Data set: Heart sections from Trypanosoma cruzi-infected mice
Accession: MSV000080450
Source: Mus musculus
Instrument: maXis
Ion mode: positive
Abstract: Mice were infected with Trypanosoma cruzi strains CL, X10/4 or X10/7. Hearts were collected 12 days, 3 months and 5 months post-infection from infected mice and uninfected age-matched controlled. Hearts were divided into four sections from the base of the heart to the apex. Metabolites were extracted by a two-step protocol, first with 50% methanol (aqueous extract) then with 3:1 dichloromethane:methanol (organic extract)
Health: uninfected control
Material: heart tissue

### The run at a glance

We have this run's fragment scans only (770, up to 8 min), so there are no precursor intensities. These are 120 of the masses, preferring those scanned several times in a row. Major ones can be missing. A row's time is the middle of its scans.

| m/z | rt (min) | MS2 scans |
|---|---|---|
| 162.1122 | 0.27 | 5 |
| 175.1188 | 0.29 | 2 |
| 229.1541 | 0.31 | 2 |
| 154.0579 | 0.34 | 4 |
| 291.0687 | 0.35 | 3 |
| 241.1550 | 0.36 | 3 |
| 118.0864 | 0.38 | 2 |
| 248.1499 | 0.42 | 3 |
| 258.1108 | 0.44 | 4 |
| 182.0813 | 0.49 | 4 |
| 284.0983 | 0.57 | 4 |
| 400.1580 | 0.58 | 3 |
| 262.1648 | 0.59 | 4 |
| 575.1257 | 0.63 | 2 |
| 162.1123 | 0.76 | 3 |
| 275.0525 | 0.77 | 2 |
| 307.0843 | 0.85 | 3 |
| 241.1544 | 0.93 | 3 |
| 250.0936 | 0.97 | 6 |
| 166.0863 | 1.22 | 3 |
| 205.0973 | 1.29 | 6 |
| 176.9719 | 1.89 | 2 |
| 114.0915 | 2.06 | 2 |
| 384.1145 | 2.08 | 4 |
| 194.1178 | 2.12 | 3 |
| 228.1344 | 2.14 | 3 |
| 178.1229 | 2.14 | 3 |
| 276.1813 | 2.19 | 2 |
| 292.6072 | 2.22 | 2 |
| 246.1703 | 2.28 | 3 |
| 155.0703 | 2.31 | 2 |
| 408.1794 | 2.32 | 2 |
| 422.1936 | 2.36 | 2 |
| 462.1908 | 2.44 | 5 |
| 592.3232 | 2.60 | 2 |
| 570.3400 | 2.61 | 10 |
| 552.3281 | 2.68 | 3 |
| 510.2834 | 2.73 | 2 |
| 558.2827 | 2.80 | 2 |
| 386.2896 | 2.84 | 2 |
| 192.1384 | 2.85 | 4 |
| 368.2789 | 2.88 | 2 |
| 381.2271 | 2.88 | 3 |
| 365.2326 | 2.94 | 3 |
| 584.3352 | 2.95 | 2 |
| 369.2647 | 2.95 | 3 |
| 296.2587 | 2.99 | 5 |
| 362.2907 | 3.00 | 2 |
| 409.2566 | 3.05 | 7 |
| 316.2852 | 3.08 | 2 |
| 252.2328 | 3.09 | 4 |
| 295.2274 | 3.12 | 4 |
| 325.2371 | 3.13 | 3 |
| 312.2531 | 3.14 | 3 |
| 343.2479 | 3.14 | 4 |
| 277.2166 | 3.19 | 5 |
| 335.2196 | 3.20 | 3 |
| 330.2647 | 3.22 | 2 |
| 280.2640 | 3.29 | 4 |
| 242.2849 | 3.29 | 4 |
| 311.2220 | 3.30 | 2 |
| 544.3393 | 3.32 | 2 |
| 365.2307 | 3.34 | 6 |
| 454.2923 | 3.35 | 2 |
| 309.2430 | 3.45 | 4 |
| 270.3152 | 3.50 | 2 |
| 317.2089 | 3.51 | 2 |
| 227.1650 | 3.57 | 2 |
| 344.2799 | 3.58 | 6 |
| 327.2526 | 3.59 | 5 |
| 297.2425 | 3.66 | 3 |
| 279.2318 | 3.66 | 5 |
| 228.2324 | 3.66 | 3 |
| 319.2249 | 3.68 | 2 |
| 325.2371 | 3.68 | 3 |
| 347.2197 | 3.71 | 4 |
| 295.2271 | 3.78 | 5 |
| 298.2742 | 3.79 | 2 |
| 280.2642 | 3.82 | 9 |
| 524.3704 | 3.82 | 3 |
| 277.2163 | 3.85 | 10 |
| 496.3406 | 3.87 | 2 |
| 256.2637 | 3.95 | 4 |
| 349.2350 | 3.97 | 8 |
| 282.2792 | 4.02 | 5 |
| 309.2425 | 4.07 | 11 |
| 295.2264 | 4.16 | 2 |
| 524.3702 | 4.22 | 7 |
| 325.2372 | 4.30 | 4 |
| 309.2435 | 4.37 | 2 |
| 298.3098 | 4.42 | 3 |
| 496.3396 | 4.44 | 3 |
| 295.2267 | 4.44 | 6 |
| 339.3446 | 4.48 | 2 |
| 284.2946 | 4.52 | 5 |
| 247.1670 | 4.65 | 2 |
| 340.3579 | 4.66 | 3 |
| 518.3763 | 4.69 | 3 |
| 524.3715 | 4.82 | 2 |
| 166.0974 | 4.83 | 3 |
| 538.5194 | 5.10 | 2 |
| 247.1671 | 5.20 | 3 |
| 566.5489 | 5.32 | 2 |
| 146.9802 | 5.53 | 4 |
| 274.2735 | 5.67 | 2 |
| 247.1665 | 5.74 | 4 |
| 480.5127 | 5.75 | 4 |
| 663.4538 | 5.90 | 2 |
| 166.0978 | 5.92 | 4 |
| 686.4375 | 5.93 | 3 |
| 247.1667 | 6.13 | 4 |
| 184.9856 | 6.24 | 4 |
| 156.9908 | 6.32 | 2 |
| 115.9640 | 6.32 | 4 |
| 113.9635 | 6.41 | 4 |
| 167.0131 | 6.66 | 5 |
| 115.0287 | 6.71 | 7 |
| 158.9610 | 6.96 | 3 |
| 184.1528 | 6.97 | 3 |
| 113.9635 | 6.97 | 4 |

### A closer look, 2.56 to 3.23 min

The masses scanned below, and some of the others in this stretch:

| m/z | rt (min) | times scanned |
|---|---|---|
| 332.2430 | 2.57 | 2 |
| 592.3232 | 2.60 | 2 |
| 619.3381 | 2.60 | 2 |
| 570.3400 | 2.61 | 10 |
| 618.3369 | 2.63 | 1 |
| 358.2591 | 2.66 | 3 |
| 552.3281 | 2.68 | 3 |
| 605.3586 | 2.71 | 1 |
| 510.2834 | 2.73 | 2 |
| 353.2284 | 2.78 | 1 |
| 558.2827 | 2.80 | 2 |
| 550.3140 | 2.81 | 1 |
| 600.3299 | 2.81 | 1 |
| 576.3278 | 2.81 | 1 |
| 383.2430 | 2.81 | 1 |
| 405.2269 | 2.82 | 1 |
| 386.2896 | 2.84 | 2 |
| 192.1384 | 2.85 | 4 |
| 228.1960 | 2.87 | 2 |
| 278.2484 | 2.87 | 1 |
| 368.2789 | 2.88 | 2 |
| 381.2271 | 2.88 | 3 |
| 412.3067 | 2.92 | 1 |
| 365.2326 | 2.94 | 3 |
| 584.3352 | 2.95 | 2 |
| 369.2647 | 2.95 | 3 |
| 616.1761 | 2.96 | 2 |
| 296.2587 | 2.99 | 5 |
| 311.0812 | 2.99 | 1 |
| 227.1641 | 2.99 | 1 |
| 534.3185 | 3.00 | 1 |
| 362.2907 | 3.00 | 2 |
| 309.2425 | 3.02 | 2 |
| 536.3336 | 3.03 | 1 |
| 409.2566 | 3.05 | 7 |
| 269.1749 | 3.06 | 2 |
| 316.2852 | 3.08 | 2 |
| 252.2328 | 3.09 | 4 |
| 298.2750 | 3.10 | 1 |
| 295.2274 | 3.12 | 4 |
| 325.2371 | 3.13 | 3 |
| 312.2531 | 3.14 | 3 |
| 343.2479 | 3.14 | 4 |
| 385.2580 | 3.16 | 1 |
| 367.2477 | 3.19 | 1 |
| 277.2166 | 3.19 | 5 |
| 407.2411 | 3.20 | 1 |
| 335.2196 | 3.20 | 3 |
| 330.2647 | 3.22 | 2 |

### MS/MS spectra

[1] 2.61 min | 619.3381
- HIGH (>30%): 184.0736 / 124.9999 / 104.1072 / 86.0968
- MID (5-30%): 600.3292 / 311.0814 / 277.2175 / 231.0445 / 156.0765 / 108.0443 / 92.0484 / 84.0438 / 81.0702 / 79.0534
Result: By mass alone: 104.1072 C5H14NO+, 86.0968 C5H12N+, 81.0702 C6H9+. Possible markers: 104.1072 (choline).

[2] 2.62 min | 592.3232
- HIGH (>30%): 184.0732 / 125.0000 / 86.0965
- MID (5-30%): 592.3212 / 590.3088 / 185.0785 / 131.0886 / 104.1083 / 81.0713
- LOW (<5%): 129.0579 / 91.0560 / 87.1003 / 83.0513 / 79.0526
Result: [M+H]+ of C28H50NO10P; a weak lead is 2-(prostaglandin H2)-glycero-3-phosphocholine, CCCCCC(O)C=CC1C2CC(OO2)C1CC=CCCCC(=O)OC(CO)COP(=O)([O-])OCC[N+](C)(C)C or something close to it. Class: Fatty Acyls.
Structure candidates for C28H50NO10P [M+H]+, most likely first:
  2-(prostaglandin H2)-glycero-3-phosphocholine, CCCCCC(O)C=CC1C2CC(OO2)C1CC=CCCCC(=O)OC(CO)COP(=O)([O-])OCC[N+](C)(C)C (0.16)
  2-(prostaglandin E2)-glycero-3-phosphocholine, CCCCCC(O)C=CC1C(O)CC(=O)C1CC=CCCCC(=O)OC(CO)COP(=O)([O-])OCC[N+](C)(C)C (0.12)
  something else (0.72)
Peak formulas, by exact mass:
  592.3212 = C28H51NO10P+ (precursor)
  184.0732 = C5H15NO4P+
  125.0000 = C2H6O4P+
  104.1083 = C5H14NO+
  86.0965 = C5H12N+

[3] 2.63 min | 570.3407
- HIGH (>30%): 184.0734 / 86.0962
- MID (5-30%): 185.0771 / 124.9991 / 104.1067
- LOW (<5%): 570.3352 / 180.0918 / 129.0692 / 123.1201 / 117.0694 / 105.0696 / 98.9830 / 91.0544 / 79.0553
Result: By mass alone: 104.1067 C5H14NO+, 86.0962 C5H12N+. Possible markers: 104.1067 (choline). Ranked ion formulas (unconfirmed): C31H49NNaO7+ 0.20.

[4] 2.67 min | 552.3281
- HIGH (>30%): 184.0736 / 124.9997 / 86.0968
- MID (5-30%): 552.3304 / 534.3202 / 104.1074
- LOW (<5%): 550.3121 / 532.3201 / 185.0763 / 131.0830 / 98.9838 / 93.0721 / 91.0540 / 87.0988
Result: Tentatively the lipid PC 18:1;O (C26H50NO9P, [M+H]+).
Peak formulas, by exact mass:
  552.3304 = C26H51NO9P+ (precursor)
  534.3202 = C26H49NO8P+ (loss of H2O)
  184.0736 = C5H15NO4P+
  124.9997 = C2H6O4P+
  104.1074 = C5H14NO+
  98.9838 = H4O4P+
  86.0968 = C5H12N+

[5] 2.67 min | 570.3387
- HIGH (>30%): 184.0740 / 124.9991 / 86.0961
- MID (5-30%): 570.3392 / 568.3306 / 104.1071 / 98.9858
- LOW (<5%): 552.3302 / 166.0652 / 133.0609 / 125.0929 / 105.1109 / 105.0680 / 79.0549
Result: By mass alone: 104.1071 C5H14NO+, 86.0961 C5H12N+. Possible markers: 104.1071 (choline).

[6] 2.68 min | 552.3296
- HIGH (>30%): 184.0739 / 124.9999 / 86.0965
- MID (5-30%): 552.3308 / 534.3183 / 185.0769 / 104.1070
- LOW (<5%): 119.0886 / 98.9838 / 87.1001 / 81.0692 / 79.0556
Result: Tentatively the lipid PC 18:1;O (C26H50NO9P, [M+H]+).
Peak formulas, by exact mass:
  534.3183 = C26H49NO8P+ (loss of H2O)
  184.0739 = C5H15NO4P+
  124.9999 = C2H6O4P+
  104.1070 = C5H14NO+
  98.9838 = H4O4P+
  86.0965 = C5H12N+

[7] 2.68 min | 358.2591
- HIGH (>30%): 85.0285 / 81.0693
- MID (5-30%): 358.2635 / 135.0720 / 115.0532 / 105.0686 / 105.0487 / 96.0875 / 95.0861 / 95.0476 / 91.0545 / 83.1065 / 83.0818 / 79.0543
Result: Best ion formula, uncertain: C19H36NO5+.
Peak formulas, by exact mass:
  115.0532 = C9H7+
  105.0686 = C8H9+
  95.0861 = C7H11+
  91.0545 = C7H7+
  85.0285 = C4H5O2+
  81.0693 = C6H9+
  79.0543 = C6H7+

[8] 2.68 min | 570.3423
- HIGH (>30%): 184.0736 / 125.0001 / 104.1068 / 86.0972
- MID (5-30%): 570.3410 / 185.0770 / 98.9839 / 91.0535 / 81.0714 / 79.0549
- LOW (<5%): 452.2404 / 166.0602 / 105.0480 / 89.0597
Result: By mass alone: 104.1068 C5H14NO+, 86.0972 C5H12N+, 79.0549 C6H7+. Possible markers: 104.1068 (choline).

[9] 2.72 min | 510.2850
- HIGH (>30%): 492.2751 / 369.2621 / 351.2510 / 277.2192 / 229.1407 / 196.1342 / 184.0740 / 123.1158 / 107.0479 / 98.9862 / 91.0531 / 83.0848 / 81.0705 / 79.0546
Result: Mass differences fit H2O to 492.2751. By mass alone: 83.0848 C6H11+, 81.0705 C6H9+, 79.0546 C6H7+. Ranked ion formulas (unconfirmed): C25H45NNaO6S+ 0.15.

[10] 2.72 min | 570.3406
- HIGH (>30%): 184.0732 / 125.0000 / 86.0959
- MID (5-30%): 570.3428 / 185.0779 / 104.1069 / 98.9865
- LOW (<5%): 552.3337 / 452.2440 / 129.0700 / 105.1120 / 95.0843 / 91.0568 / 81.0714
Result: By mass alone: 104.1069 C5H14NO+, 86.0959 C5H12N+. Possible markers: 104.1069 (choline). Ranked ion formulas (unconfirmed): C31H49NNaO7+ 0.25.

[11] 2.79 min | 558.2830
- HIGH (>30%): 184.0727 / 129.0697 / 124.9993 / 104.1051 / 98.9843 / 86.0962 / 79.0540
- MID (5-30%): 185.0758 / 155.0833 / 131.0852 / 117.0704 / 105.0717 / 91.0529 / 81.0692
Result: By mass alone: 131.0852 C10H11+, 129.0697 C10H9+, 117.0704 C9H9+, 86.0962 C5H12N+, 79.0540 C6H7+.

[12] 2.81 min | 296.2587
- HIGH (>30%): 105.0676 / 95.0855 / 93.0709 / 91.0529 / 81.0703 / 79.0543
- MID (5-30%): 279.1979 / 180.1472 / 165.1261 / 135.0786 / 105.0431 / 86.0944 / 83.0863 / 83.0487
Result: The ion is C18H34NO2+.

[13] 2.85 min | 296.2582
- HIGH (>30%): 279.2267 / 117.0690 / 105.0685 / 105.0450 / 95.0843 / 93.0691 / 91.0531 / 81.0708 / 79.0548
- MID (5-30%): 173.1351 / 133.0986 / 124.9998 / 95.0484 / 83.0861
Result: The ion is C18H34NO2+.

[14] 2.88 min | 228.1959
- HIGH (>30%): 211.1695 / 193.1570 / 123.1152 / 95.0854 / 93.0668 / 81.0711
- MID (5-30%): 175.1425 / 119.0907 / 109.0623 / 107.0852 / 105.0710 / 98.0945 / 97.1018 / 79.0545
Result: Mass differences fit NH3 to 211.1695. By mass alone: 97.1018 C7H13+, 95.0854 C7H11+, 81.0711 C6H9+.

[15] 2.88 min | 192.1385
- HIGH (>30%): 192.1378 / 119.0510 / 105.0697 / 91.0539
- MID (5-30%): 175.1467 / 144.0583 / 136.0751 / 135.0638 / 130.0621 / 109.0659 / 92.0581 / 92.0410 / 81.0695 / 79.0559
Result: Likely formula C12H17NO ([M+H]+, ion C12H18NO+).

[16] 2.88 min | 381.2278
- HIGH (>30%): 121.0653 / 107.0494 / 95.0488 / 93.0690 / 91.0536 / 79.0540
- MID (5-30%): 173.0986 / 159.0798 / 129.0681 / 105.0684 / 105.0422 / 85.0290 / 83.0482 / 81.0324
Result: The ion is C21H33O6+. This scan alone may not settle the call.
Peak formulas, by exact mass:
  159.0798 = C11H11O+
  121.0653 = C8H9O+
  107.0494 = C7H7O+
  95.0488 = C6H7O+
  93.0690 = C7H9+
  91.0536 = C7H7+
  85.0290 = C4H5O2+
  83.0482 = C5H7O+
  81.0324 = C5H5O+
  79.0540 = C6H7+

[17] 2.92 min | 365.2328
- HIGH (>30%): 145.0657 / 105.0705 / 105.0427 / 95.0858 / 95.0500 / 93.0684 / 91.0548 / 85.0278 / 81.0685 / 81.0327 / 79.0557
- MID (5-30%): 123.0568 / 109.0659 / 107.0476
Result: The ion is C21H33O5+.

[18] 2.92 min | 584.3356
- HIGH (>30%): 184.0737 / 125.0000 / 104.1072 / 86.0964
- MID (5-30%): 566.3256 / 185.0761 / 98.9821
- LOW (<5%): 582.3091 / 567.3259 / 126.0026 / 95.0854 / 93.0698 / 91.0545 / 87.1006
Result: Tentatively the lipid LPC 22:6;O (C30H50NO8P, [M+H]+).
Peak formulas, by exact mass:
  566.3256 = C30H49NO7P+ (loss of H2O)
  184.0737 = C5H15NO4P+
  125.0000 = C2H6O4P+
  104.1072 = C5H14NO+
  91.0545 = C7H7+
  86.0964 = C5H12N+

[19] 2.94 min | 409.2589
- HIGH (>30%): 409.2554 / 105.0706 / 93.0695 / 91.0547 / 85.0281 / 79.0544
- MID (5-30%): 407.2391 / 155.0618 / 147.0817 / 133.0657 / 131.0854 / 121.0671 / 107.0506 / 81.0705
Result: Best ion formula, uncertain: C23H37O6+. This scan alone may not settle the call.
Peak formulas, by exact mass:
  409.2554 = C23H37O6+ (precursor)
  147.0817 = C10H11O+
  133.0657 = C9H9O+
  131.0854 = C10H11+
  105.0706 = C8H9+
  93.0695 = C7H9+
  91.0547 = C7H7+
  85.0281 = C4H5O2+
  81.0705 = C6H9+
  79.0544 = C6H7+

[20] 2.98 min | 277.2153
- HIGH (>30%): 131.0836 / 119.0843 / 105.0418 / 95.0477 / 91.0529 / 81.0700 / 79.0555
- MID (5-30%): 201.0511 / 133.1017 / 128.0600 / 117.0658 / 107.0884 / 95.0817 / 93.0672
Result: Likely formula C18H28O2 ([M+H]+, ion C18H29O2+). Much of the strong signal is not assigned to this ion.

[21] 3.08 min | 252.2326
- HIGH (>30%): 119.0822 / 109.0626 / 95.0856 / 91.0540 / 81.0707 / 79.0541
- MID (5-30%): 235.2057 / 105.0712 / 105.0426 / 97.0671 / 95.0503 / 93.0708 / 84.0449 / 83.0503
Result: The ion is C16H30NO+.
Peak formulas, by exact mass:
  235.2057 = C16H27O+ (loss of NH3)
  105.0712 = C8H9+
  95.0856 = C7H11+ (loss of C9H19NO)
  95.0503 = C6H7O+ (loss of C10H23N)
  93.0708 = C7H9+ (loss of C9H21NO)
  91.0540 = C7H7+
  84.0449 = C4H6NO+ (loss of C12H24)
  83.0503 = C5H7O+ (loss of C11H23N)
  81.0707 = C6H9+ (loss of C10H21NO)
  79.0541 = C6H7+ (loss of C10H23NO)

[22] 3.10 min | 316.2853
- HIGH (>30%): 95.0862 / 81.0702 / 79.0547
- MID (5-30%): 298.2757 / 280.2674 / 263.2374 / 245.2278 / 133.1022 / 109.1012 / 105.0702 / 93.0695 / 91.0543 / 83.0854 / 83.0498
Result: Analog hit: MG 18:2 | [M+NH4]+ | delta -56.0262 | -C3H4O. That gives C18H34O3 ([M+NH4]+). The formula is firmer than the structure.
Peak formulas, by exact mass:
  263.2374 = C18H31O+ (loss of 2 H2O + NH3)
  245.2278 = C18H29+
  133.1022 = C10H13+
  109.1012 = C8H13+
  105.0702 = C8H9+
  95.0862 = C7H11+
  93.0695 = C7H9+
  91.0543 = C7H7+
  83.0854 = C6H11+
  83.0498 = C5H7O+
  81.0702 = C6H9+
  79.0547 = C6H7+

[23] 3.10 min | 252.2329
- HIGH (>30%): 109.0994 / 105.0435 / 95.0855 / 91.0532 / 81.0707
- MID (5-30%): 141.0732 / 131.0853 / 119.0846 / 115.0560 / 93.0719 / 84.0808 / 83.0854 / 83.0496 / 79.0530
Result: Best ion formula, uncertain: C16H30NO+. This scan alone may not settle the call.
Peak formulas, by exact mass:
  131.0853 = C10H11+
  119.0846 = C9H11+
  95.0855 = C7H11+ (loss of C9H19NO)
  91.0532 = C7H7+
  84.0808 = C5H10N+ (loss of C11H20O)
  83.0854 = C6H11+ (loss of C10H19NO)
  83.0496 = C5H7O+ (loss of C11H23N)
  81.0707 = C6H9+ (loss of C10H21NO)
  79.0530 = C6H7+ (loss of C10H23NO)

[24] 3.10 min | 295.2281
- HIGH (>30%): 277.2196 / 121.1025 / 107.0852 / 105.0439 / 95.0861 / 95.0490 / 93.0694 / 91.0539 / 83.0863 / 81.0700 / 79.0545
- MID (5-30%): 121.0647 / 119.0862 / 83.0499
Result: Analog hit: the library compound | C=CCCCCCCCCCC=CC(O)CC(O)CO | [M+H-H2O]+ | delta +27.9949 | +CO. That gives C18H31O3+. The link is tentative.
Peak formulas, by exact mass:
  121.1025 = C9H13+ (loss of C9H18O3)
  121.0647 = C8H9O+ (loss of C10H22O2)
  119.0862 = C9H11+ (loss of C9H20O3)
  107.0852 = C8H11+ (loss of C10H20O3)
  95.0861 = C7H11+
  95.0490 = C6H7O+
  93.0694 = C7H9+
  91.0539 = C7H7+
  83.0863 = C6H11+
  81.0700 = C6H9+
  79.0545 = C6H7+

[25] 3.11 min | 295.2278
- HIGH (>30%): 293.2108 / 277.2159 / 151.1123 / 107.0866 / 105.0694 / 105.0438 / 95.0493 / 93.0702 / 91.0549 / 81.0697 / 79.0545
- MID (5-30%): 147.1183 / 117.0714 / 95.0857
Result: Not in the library, but it fragments like 8-[3-oxo-2-[(E)-pent-2-enyl]cyclopenten-1-yl]octanoic acid (CCC=CCC1=C(CCCCCCCC(=O)O)CCC1=O) offset by +2.0157 = +H2. Likely C18H30O3, observed as [M+H]+. The scaffold is a hypothesis.
Peak formulas, by exact mass:
  277.2159 = C18H29O2+ (loss of H2O)
  151.1123 = C10H15O+ (loss of C8H16O2)
  107.0866 = C8H11+ (loss of C10H20O3)
  105.0694 = C8H9+ (loss of C10H22O3)
  95.0857 = C7H11+
  95.0493 = C6H7O+
  93.0702 = C7H9+
  91.0549 = C7H7+
  81.0697 = C6H9+
  79.0545 = C6H7+

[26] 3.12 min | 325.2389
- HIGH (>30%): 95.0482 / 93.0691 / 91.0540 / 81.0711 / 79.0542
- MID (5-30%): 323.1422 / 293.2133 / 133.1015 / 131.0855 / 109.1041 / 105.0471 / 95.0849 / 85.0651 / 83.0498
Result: The ion is C19H33O4+.
Peak formulas, by exact mass:
  293.2133 = C18H29O3+ (loss of CH4O)
  133.1015 = C10H13+ (loss of C9H20O4)
  131.0855 = C10H11+
  95.0849 = C7H11+
  95.0482 = C6H7O+
  93.0691 = C7H9+
  91.0540 = C7H7+
  85.0651 = C5H9O+
  83.0498 = C5H7O+
  81.0711 = C6H9+
  79.0542 = C6H7+

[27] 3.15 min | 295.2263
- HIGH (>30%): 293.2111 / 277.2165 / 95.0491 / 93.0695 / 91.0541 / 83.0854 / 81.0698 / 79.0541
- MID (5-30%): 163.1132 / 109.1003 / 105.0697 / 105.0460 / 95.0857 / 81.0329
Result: The ion is C18H31O3+. This scan alone may not settle the call.
Peak formulas, by exact mass:
  277.2165 = C18H29O2+ (loss of H2O)
  109.1003 = C8H13+ (loss of C10H18O3)
  105.0697 = C8H9+ (loss of C10H22O3)
  95.0857 = C7H11+
  95.0491 = C6H7O+
  93.0695 = C7H9+
  91.0541 = C7H7+
  83.0854 = C6H11+
  81.0698 = C6H9+
  81.0329 = C5H5O+
  79.0541 = C6H7+

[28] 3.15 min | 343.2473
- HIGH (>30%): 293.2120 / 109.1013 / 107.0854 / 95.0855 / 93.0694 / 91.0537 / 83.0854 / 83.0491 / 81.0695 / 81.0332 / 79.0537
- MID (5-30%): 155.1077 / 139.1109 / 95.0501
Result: Likely formula C19H34O5 ([M+H]+, ion C19H35O5+).
Peak formulas, by exact mass:
  293.2120 = C18H29O3+
  155.1077 = C9H15O2+ (loss of C10H20O3)
  139.1109 = C9H15O+
  109.1013 = C8H13+
  107.0854 = C8H11+
  95.0855 = C7H11+
  95.0501 = C6H7O+
  93.0694 = C7H9+
  91.0537 = C7H7+
  83.0854 = C6H11+
  83.0491 = C5H7O+
  81.0695 = C6H9+
  81.0332 = C5H5O+
  79.0537 = C6H7+

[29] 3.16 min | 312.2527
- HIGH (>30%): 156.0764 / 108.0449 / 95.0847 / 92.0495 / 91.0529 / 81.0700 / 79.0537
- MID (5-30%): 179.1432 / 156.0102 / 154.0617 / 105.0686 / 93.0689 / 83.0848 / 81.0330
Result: Elutes with scan 25, and the two masses fit one molecule, C18H30O3, as [M+H]+ there and [M+NH4]+ here. That would make the ion C18H34NO3+.
Peak formulas, by exact mass:
  179.1432 = C12H19O+ (loss of C6H15NO2)
  105.0686 = C8H9+
  95.0847 = C7H11+
  93.0689 = C7H9+
  91.0529 = C7H7+
  83.0848 = C6H11+
  81.0700 = C6H9+
  81.0330 = C5H5O+
  79.0537 = C6H7+

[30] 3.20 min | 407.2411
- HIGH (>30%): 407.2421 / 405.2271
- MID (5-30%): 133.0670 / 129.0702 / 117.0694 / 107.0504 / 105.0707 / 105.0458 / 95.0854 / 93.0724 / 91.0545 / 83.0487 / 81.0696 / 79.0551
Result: The ion is C23H35O6+. This scan alone may not settle the call.

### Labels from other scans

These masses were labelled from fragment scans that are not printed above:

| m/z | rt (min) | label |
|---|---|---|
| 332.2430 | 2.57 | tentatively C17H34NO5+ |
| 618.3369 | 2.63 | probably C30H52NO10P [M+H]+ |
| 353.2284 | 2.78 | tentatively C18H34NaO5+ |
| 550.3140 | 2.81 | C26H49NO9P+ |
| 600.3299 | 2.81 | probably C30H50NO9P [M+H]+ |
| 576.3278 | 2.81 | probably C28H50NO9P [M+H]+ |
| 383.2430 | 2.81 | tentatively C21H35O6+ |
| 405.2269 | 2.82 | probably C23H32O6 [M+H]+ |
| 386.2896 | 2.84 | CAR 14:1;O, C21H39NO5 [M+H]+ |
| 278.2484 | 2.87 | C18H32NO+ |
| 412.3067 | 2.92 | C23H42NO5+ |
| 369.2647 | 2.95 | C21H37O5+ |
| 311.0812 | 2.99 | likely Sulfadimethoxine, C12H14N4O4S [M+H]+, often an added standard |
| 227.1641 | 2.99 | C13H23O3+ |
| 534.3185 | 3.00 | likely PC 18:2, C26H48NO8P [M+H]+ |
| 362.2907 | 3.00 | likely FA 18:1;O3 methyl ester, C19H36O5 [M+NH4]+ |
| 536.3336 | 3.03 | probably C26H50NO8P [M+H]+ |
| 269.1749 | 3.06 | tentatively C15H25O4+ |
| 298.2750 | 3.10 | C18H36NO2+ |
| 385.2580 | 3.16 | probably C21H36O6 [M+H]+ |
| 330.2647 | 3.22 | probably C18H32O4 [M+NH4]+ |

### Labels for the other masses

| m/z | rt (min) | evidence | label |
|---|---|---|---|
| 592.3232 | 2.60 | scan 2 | tentatively 2-(prostaglandin H2)-glycero-3-phosphocholine or an isomer, C28H50NO10P [M+H]+ |
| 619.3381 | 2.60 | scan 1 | unlabelled |
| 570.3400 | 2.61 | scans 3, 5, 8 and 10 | unlabelled |
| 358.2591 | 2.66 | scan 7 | tentatively C19H36NO5+ |
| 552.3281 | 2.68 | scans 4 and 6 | tentatively PC 18:1;O, C26H50NO9P [M+H]+ |
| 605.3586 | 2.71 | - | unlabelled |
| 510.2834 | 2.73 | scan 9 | unlabelled |
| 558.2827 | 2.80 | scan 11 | unlabelled |
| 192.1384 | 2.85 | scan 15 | probably C12H17NO [M+H]+ |
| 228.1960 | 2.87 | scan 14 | unlabelled |
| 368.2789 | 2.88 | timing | probably [M+H-H2O]+ of the molecule that gives 386.2896 (CAR 14:1;O) |
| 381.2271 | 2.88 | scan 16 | probably C21H33O6+ |
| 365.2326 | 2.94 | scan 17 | probably C21H33O5+ |
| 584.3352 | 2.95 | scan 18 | tentatively LPC 22:6;O, C30H50NO8P [M+H]+ |
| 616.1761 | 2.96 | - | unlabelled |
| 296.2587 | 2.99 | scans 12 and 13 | probably C18H34NO2+ |
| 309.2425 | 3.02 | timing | probably [M+H-2H2O]+ of the molecule that gives 362.2907 (likely FA 18:1;O3 methyl ester) |
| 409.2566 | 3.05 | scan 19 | tentatively C23H37O6+ |
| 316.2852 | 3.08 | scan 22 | probably C18H34O3 [M+NH4]+ |
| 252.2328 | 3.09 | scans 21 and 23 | C16H30NO+ |
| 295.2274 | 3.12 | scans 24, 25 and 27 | probably C18H30O3 [M+H]+ |
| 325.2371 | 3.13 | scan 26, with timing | probably [M+H-H2O]+ of the molecule that gives 343.2479 (C19H34O5) |
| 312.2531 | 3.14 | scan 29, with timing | probably [M+NH4]+ of the molecule that gives 295.2274 (C18H30O3) |
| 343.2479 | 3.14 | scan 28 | probably C19H34O5 [M+H]+ |
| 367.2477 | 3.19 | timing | probably [M+H-H2O]+ of the molecule that gives 385.2580 (C21H36O6) |
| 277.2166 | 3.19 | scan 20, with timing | probably [M+H-H2O]+ of the molecule that gives 295.2274 (C18H30O3) |
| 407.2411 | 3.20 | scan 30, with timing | probably C23H35O6+, though it may just be [M+Na]+ of the molecule that gives 385.2580 (C21H36O6) |
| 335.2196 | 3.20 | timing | probably [M+Na]+ of the molecule that gives 330.2647 (C18H32O4) |

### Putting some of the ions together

- At 2.84 min, 2 masses probably come from one molecule, CAR 14:1;O (C21H39NO5): 386.2896 [M+H]+ and 368.2789 [M+H-H2O]+.
- At 3.00 min, 2 masses probably come from one molecule, likely FA 18:1;O3 methyl ester (C19H36O5): 362.2907 [M+NH4]+ and 309.2425 [M+H-2H2O]+.
- At 3.12 min, 3 masses probably come from one molecule, C18H30O3: 295.2274 [M+H]+, 312.2531 [M+NH4]+ and 277.2166 [M+H-H2O]+.
- At 3.14 min, 2 masses probably come from one molecule, C19H34O5: 343.2479 [M+H]+ and 325.2371 [M+H-H2O]+.
- At 3.16 min, 2 masses probably come from one molecule, C21H36O6: 385.2580 [M+H]+ and 367.2477 [M+H-H2O]+.
- At 3.22 min, 2 masses probably come from one molecule, C18H32O4: 330.2647 [M+NH4]+ and 335.2196 [M+Na]+.